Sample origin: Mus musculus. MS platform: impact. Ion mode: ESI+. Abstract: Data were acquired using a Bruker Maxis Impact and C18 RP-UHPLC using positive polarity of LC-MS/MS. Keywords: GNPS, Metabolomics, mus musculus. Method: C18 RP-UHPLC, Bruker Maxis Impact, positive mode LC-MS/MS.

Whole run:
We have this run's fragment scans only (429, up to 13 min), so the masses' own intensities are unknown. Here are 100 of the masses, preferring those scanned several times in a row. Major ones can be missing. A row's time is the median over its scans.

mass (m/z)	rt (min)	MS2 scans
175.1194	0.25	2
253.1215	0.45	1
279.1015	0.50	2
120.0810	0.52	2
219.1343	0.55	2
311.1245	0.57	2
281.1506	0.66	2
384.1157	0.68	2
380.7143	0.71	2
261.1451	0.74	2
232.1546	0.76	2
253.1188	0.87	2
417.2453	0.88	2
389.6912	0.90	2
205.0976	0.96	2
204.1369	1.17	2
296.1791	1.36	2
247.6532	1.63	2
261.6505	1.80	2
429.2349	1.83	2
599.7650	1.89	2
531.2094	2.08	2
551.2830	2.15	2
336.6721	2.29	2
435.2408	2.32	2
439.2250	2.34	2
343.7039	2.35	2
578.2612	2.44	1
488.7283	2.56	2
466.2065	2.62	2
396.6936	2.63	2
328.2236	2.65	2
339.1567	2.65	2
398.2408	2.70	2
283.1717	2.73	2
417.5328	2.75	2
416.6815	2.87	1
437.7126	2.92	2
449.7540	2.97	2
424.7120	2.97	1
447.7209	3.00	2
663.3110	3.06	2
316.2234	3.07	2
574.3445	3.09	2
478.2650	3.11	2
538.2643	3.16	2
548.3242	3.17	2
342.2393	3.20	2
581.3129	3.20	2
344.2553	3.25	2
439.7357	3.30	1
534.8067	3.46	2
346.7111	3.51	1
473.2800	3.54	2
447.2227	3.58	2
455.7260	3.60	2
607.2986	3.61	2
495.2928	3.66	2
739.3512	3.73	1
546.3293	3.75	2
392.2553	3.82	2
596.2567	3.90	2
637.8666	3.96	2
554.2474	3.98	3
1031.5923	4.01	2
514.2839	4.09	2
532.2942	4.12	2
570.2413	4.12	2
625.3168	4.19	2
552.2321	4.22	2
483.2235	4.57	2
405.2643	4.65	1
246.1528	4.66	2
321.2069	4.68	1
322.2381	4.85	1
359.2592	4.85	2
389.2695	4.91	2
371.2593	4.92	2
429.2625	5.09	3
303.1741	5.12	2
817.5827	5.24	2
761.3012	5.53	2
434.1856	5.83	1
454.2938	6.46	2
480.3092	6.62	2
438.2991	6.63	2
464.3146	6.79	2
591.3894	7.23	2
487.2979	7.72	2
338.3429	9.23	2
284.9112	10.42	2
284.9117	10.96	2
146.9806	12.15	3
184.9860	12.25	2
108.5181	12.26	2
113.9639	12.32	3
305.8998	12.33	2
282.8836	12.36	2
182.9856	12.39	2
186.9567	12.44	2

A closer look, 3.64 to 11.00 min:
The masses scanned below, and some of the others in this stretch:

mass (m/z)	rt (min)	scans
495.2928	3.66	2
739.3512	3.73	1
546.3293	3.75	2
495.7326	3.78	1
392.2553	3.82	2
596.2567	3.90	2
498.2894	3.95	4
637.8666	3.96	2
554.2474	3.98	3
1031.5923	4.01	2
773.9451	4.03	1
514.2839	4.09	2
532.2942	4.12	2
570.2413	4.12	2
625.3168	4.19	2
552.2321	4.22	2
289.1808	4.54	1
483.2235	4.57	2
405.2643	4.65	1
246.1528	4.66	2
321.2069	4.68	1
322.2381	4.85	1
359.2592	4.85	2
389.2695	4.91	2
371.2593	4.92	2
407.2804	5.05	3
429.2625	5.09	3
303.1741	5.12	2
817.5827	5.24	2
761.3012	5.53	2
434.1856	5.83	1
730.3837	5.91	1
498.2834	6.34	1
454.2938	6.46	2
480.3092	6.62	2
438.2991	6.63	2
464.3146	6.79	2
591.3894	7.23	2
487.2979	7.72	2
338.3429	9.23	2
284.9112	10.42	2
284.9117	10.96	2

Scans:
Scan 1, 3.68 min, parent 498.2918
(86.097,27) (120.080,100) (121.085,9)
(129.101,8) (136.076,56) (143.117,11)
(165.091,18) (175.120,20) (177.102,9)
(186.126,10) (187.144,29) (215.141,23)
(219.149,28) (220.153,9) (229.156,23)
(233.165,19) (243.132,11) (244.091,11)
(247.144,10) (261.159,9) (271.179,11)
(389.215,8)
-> Tentative composition C26H44NO6S+. This scan alone may not settle the call. Confidence 0.78.
Assigned peaks:
389.215 C23H33O3S+
165.091 C10H13O2+
86.097 C5H12N+

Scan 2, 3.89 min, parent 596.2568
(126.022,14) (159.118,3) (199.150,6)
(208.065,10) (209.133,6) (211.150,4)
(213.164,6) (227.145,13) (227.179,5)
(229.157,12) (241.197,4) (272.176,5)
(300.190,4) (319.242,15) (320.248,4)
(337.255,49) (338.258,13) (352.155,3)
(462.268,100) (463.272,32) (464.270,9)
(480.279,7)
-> Composition C26H46NO10S2+; not identified further.

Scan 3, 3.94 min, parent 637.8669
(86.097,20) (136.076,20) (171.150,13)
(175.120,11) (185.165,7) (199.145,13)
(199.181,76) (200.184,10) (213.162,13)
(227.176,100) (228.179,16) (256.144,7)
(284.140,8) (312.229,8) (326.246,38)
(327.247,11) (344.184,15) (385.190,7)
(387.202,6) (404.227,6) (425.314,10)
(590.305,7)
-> By mass alone: 171.150 C9H19N2O+, 86.097 C5H12N+. Possible markers: 86.097 (leucine or isoleucine immonium).

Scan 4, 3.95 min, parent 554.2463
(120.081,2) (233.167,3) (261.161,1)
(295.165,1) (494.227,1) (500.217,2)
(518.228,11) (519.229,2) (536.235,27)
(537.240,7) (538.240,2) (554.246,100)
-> Mass differences fit H2O to 536.235.

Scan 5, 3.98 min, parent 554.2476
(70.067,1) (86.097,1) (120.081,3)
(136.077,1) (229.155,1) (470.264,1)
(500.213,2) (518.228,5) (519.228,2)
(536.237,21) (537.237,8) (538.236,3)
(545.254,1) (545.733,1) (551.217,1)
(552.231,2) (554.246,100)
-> Mass differences fit H2O to 536.237.

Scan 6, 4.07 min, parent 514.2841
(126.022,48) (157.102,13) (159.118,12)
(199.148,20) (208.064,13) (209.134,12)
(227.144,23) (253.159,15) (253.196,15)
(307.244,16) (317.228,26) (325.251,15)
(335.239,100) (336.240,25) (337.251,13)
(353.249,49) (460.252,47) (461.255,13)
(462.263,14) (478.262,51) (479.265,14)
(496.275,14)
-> [M+H]+ of C26H43NO7S; best candidate, uncertain: 7-oxo-taurodeoxycholate, CC(CCC(=O)NCCS(=O)(=O)O)C1CCC2C3C(=O)CC4CC(O)CCC4(C)C3CC(O)C12C. Confidence 0.69. Likely class: Steroids and steroid derivatives.
Assigned peaks:
496.275 C26H42NO6S+ loss of H2O
478.262 C26H40NO5S+ loss of 2 H2O
460.252 C26H38NO4S+ loss of 3 H2O
353.249 C24H33O2+
335.239 C24H31O+
317.228 C24H29+
253.196 C19H25+
253.159 C18H21O+
227.144 C16H19O+
209.134 C16H17+
208.064 C7H14NO4S+
199.148 C15H19+
159.118 C12H15+
157.102 C12H13+
126.022 C2H8NO3S+
Candidates for C26H43NO7S [M+H]+, with the chance of each:
7-oxo-taurodeoxycholate, CC(CCC(=O)NCCS(=O)(=O)O)C1CCC2C3C(=O)CC4CC(O)CCC4(C)C3CC(O)C12C (69%)
not listed (31%)

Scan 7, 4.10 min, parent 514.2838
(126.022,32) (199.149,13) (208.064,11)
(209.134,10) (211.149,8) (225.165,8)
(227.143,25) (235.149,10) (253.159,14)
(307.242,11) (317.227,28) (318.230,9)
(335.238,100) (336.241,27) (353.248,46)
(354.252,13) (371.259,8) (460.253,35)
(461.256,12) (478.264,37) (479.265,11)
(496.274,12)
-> [M+H]+ of C26H43NO7S, probably 7-oxo-taurodeoxycholate, CC(CCC(=O)NCCS(=O)(=O)O)C1CCC2C3C(=O)CC4CC(O)CCC4(C)C3CC(O)C12C. Confidence 0.70. Likely class: Steroids and steroid derivatives.
Assigned peaks:
496.274 C26H42NO6S+ loss of H2O
478.264 C26H40NO5S+ loss of 2 H2O
460.253 C26H38NO4S+ loss of 3 H2O
371.259 C24H35O3+
353.248 C24H33O2+
335.238 C24H31O+
317.227 C24H29+
307.242 C23H31+
253.159 C18H21O+
235.149 C18H19+
227.143 C16H19O+
225.165 C17H21+
211.149 C16H19+
209.134 C16H17+
208.064 C7H14NO4S+ (*C(C)CCC(=O)NCCS(=O)(=O)O)
199.149 C15H19+
126.022 C2H8NO3S+
Candidates for C26H43NO7S [M+H]+, with the chance of each:
7-oxo-taurodeoxycholate, CC(CCC(=O)NCCS(=O)(=O)O)C1CCC2C3C(=O)CC4CC(O)CCC4(C)C3CC(O)C12C (70%)
not listed (30%)

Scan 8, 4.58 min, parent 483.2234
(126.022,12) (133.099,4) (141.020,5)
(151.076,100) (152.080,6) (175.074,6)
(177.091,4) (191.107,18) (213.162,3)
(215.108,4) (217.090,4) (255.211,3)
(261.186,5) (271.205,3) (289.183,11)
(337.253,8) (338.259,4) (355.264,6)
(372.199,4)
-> C24H35O10+; most likely C24H34O10 as [M+H]+. No structure assigned. This scan alone may not settle the call. Confidence 0.77.
Assigned peaks:
261.186 C17H25O2+
215.108 C14H15O2+
191.107 C12H15O2+
151.076 C9H11O2+

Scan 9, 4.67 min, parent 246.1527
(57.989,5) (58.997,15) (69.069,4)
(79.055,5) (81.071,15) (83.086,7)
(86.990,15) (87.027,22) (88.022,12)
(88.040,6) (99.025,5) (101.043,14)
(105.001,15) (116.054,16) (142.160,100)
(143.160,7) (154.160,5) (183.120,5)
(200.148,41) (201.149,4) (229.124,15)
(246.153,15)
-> [M+H]+ of C12H23NO2S; best candidate, uncertain: 2-octyl-1,3-thiazolidine-4-carboxylic acid, CCCCCCCCC1NC(C(=O)O)CS1. Confidence 0.62. Likely class: Carboxylic acids and derivatives.
Assigned peaks:
246.153 C12H24NO2S+ (precursor)
200.148 C11H22NS+ loss of CH2O2
183.120 C11H19S+ loss of CH5NO2
142.160 C9H20N+
105.001 C3H5O2S+
101.043 C5H9S+
88.040 C3H6NO2+
88.022 C3H6NS+
87.027 C4H7S+
86.990 C3H3OS+
83.086 C6H11+
81.071 C6H9+
79.055 C6H7+
Candidates for C12H23NO2S [M+H]+, with the chance of each:
2-octyl-1,3-thiazolidine-4-carboxylic acid, CCCCCCCCC1NC(C(=O)O)CS1 (62%)
CCCCCC=CCCNC(CS)C(=O)O (in silico) (3%)
not listed (35%)

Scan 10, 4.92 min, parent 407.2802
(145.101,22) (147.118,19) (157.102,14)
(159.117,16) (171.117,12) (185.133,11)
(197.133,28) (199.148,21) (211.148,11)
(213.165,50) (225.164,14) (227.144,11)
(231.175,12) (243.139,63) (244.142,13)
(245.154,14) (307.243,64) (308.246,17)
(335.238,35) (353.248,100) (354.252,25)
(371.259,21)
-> Putatively 3-alpha-7-beta-12-keto (C24H38O5, [M+H]+): CC(CCC(=O)O)C1CCC2C3C(O)CC4CC(O)CCC4(C)C3CC(=O)C12C Regioisomers cannot be ruled out by MS2. (Lipids and lipid-like molecules > Steroids and steroid derivatives).
Assigned peaks:
371.259 C24H35O3+ loss of 2 H2O
353.248 C24H33O2+ loss of 3 H2O
335.238 C24H31O+
307.243 C23H31+
245.154 C16H21O2+
231.175 C16H23O+
213.165 C16H21+
211.148 C16H19+
199.148 C15H19+
197.133 C15H17+
185.133 C14H17+
171.117 C13H15+
159.117 C12H15+
157.102 C12H13+
147.118 C11H15+
145.101 C11H13+

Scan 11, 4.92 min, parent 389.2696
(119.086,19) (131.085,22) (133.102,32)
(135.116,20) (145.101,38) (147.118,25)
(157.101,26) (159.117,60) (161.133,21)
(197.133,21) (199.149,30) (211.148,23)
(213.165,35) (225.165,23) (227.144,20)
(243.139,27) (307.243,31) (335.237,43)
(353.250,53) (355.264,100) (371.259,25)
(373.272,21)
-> Composition C24H37O4+; not identified further. Confidence 1.00. Likely class: Steroids and steroid derivatives.
Assigned peaks:
371.259 C24H35O3+ loss of H2O
335.237 C24H31O+ loss of 3 H2O
307.243 C23H31+
243.139 C16H19O2+
227.144 C16H19O+
225.165 C17H21+
213.165 C16H21+
211.148 C16H19+
199.149 C15H19+
197.133 C15H17+
161.133 C12H17+
159.117 C12H15+
157.101 C12H13+
147.118 C11H15+
145.101 C11H13+
135.116 C10H15+
133.102 C10H13+
131.085 C10H11+
119.086 C9H11+

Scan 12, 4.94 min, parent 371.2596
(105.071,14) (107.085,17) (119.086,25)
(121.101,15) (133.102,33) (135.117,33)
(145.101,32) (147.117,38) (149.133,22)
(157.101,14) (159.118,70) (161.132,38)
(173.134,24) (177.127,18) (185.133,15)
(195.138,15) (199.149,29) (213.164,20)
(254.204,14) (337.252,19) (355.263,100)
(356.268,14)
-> Composition C24H35O3+; not identified further. Confidence 0.96. Likely class: Steroids and steroid derivatives. May be an in-source fragment.
Assigned peaks:
254.204 C19H26+•
213.164 C16H21+
199.149 C15H19+
195.138 C12H19O2+
185.133 C14H17+
177.127 C12H17O+
173.134 C13H17+
159.118 C12H15+
157.101 C12H13+
149.133 C11H17+
147.117 C11H15+
145.101 C11H13+
135.117 C10H15+
133.102 C10H13+
121.101 C9H13+
119.086 C9H11+
107.085 C8H11+
105.071 C8H9+

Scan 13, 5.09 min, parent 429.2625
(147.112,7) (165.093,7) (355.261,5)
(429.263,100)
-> Comes out with scan 10, and the two masses fit one molecule, C24H38O5, as [M+H]+ there and [M+Na]+ here. That would make the ion C24H38NaO5+.

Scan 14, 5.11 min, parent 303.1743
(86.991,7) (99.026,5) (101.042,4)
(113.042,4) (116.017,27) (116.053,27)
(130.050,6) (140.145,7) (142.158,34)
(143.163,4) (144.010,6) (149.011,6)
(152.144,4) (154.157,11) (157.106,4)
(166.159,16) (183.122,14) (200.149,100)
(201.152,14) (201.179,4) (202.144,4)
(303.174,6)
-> Composition C14H27N2O3S+; not identified further. Some main peaks are unassigned, so the spectrum may be mixed.

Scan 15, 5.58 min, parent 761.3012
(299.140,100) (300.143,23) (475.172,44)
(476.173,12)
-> [M+H]+ of C39H44N4O12; a weak lead is Bilirubin glucuronide, C=CC1=C(C)C(=Cc2[nH]c(Cc3[nH]c(C=C4NC(=O)C(C)=C4C=C)c(C)c3CCC(=O)O)c(CCC(=O)OC3OC(C(=O)O)C(O)C(O)C3O)c2C)NC1=O or something close to it. Confidence 0.53. Likely class: Tetrapyrroles and derivatives.
Assigned peaks:
475.172 C23H27N2O9+
299.140 C17H19N2O3+
Candidates for C39H44N4O12 [M+H]+, with the chance of each:
Bilirubin glucuronide, C=CC1=C(C)C(=Cc2[nH]c(Cc3[nH]c(C=C4NC(=O)C(C)=C4C=C)c(C)c3CCC(=O)O)c(CCC(=O)OC3OC(C(=O)O)C(O)C(O)C3O)c2C)NC1=O (23%)
mono(glucosyluronic acid)bilirubin, C=CC1=C(C)C(=Cc2[nH]c(Cc3[nH]c(C=C4NC(=O)C(C)=C4C=C)c(C)c3CCC(=O)OC3OC(C(=O)O)C(O)C(O)C3O)c(CCC(=O)O)c2C)NC1=O (21%)
C=CC1=C(C)C(=Cc2[nH]c(Cc3[nH]c(C=C4NC(=O)C(C)=C4C=C)c(C)c3CCC(=O)O)c(CCC(=O)OC3C(O)C(O)OC(C(=O)O)C3O)c2C)NC1=O (3%)
C=CC1=C(C)C(=Cc2[nH]c(Cc3[nH]c(C=C4NC(=O)C(C)=C4C=C)c(C)c3CCC(=O)O)c(CCC(=O)OC3C(O)OC(C(=O)O)C(O)C3O)c2C)NC1=O (3%)
not listed (50%)

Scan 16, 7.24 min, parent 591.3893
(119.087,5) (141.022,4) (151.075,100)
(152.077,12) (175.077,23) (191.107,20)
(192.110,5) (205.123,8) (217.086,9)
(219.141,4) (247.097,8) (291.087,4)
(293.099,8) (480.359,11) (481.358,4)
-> Tentative composition C34H55O8+. This ion alone may not settle the call. Confidence 0.68.
Assigned peaks:
480.359 C32H48O3+•
291.087 C15H15O6+
247.097 C14H15O4+
217.086 C13H13O3+
205.123 C13H17O2+
191.107 C12H15O2+
151.075 C9H11O2+

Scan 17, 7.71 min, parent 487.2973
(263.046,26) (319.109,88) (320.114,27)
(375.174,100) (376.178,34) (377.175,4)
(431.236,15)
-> [M+H]+ of C29H43O4P; best candidate, uncertain: CC(C)(C)c1cc2c(c(C(C)(C)C)c1)OP(=O)(O)Oc1c(cc(C(C)(C)C)cc1C(C)(C)C)C2. Confidence 0.53. Likely class: Organic phosphoric acids and derivatives.
Assigned peaks:
431.236 C25H36O4P+ loss of C4H8
375.174 C21H28O4P+
319.109 C17H20O4P+
Candidates for C29H43O4P [M+H]+, with the chance of each:
CC(C)(C)c1cc2c(c(C(C)(C)C)c1)OP(=O)(O)Oc1c(cc(C(C)(C)C)cc1C(C)(C)C)C2 (53%)
CC(C)(C)c1ccc2c(C(C)(C)C)c1Cc1c(C(C)(C)C)ccc(c1C(C)(C)C)OP(=O)(O)O2 (4%)
COP1(=O)Oc2c(cc(C(C)(C)C)cc2C(C)(C)C)-c2cc(C(C)(C)C)cc(C(C)(C)C)c2O1 (4%)
CC(C)(C)c1cc2c(c(C(C)(C)C)c1)Cc1c(cc(C(C)(C)C)cc1C(C)(C)C)OP(=O)(O)O2 (4%)
not listed (35%)

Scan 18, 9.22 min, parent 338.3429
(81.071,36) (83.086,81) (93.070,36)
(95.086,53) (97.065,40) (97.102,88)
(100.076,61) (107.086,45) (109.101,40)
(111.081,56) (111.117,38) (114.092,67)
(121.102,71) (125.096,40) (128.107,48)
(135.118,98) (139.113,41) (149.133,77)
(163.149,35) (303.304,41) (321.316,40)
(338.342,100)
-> C22H44NO+; most likely C22H43NO as [M+H]+. No structure assigned. Confidence 0.97. Likely class: Fatty Acyls.
Assigned peaks:
338.342 C22H44NO+ (precursor)
321.316 C22H41O+ loss of NH3
303.304 C22H39+ loss of H2O + NH3
163.149 C12H19+
149.133 C11H17+
139.113 C9H15O+
135.118 C10H15+
128.107 C7H14NO+
125.096 C8H13O+
121.102 C9H13+
114.092 C6H12NO+
111.117 C8H15+
111.081 C7H11O+
109.101 C8H13+
107.086 C8H11+
100.076 C5H10NO+
97.102 C7H13+
97.065 C6H9O+
95.086 C7H11+
93.070 C7H9+
83.086 C6H11+
81.071 C6H9+

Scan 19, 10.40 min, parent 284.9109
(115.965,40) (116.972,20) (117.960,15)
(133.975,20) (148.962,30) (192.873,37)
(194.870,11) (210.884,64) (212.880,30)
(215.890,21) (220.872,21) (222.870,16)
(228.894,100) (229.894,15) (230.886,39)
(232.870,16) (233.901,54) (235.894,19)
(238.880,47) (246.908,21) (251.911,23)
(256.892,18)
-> Reads as inorganic or metal-containing ion. Confidence 0.80.

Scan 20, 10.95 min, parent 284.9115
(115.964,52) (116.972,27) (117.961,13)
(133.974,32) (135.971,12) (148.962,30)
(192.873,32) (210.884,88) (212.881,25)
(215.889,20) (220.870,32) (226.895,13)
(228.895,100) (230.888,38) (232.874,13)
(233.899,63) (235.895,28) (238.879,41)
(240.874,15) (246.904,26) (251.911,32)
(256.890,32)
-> Reads as inorganic or metal-containing ion. Confidence 0.80.

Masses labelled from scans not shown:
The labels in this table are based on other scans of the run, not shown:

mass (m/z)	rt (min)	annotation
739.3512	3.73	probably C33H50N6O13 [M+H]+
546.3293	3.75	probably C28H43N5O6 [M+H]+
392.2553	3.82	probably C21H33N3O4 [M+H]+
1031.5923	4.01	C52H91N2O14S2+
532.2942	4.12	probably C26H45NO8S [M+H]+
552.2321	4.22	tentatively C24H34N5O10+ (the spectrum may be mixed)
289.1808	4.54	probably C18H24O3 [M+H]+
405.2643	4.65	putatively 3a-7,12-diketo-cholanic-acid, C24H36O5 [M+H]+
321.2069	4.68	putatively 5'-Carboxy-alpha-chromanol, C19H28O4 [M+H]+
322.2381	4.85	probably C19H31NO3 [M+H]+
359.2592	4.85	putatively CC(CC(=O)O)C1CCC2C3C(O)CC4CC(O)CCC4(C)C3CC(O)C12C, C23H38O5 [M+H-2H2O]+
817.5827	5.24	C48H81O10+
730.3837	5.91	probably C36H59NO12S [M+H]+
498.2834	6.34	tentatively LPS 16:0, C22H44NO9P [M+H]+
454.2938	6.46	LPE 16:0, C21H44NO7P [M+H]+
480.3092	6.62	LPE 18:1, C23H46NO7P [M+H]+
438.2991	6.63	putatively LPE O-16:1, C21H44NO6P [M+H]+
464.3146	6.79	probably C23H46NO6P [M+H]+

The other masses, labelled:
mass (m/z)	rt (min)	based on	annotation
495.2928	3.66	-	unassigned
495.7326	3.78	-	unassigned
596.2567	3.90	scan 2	probably C26H46NO10S2+
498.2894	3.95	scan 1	tentatively C26H44NO6S+
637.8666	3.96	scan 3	unassigned
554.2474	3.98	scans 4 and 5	unassigned
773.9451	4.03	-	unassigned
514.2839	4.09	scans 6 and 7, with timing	likely 7-oxo-taurodeoxycholate, C26H43NO7S [M+H]+, though it may just be [M+H-H2O]+ of the molecule that gives 532.2942 (C26H45NO8S)
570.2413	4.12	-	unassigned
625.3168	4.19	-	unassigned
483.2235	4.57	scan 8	probably C24H34O10 [M+H]+
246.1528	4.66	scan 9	tentatively 2-octyl-1,3-thiazolidine-4-carboxylic acid, C12H23NO2S [M+H]+
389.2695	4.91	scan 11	C24H37O4+
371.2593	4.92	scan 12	C24H35O3+
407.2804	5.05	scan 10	putatively 3-alpha-7-beta-12-keto, C24H38O5 [M+H]+
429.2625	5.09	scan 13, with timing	probably [M+Na]+ of the molecule that gives 407.2804 (putatively 3-alpha-7-beta-12-keto)
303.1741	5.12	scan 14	probably C14H27N2O3S+ (the spectrum may be mixed)
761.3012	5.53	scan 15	tentatively Bilirubin glucuronide or an isomer, C39H44N4O12 [M+H]+
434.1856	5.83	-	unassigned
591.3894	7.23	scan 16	tentatively C34H55O8+
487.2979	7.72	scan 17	tentatively CC(C)(C)c1cc2c(c(C(C)(C)C)c1)OP(=O)(O)Oc1c(cc(C(C)(C)C)cc1C(C)(C)C)C2, C29H43O4P [M+H]+, usually a lab contaminant
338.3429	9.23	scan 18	probably C22H43NO [M+H]+
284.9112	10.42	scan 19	probably an inorganic or metal-containing ion
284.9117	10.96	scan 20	probably an inorganic or metal-containing ion

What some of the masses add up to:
- At 5.05 min, 2 masses probably come from one molecule, putatively 3-alpha-7-beta-12-keto (C24H38O5): 407.2804 [M+H]+ and 429.2625 [M+Na]+.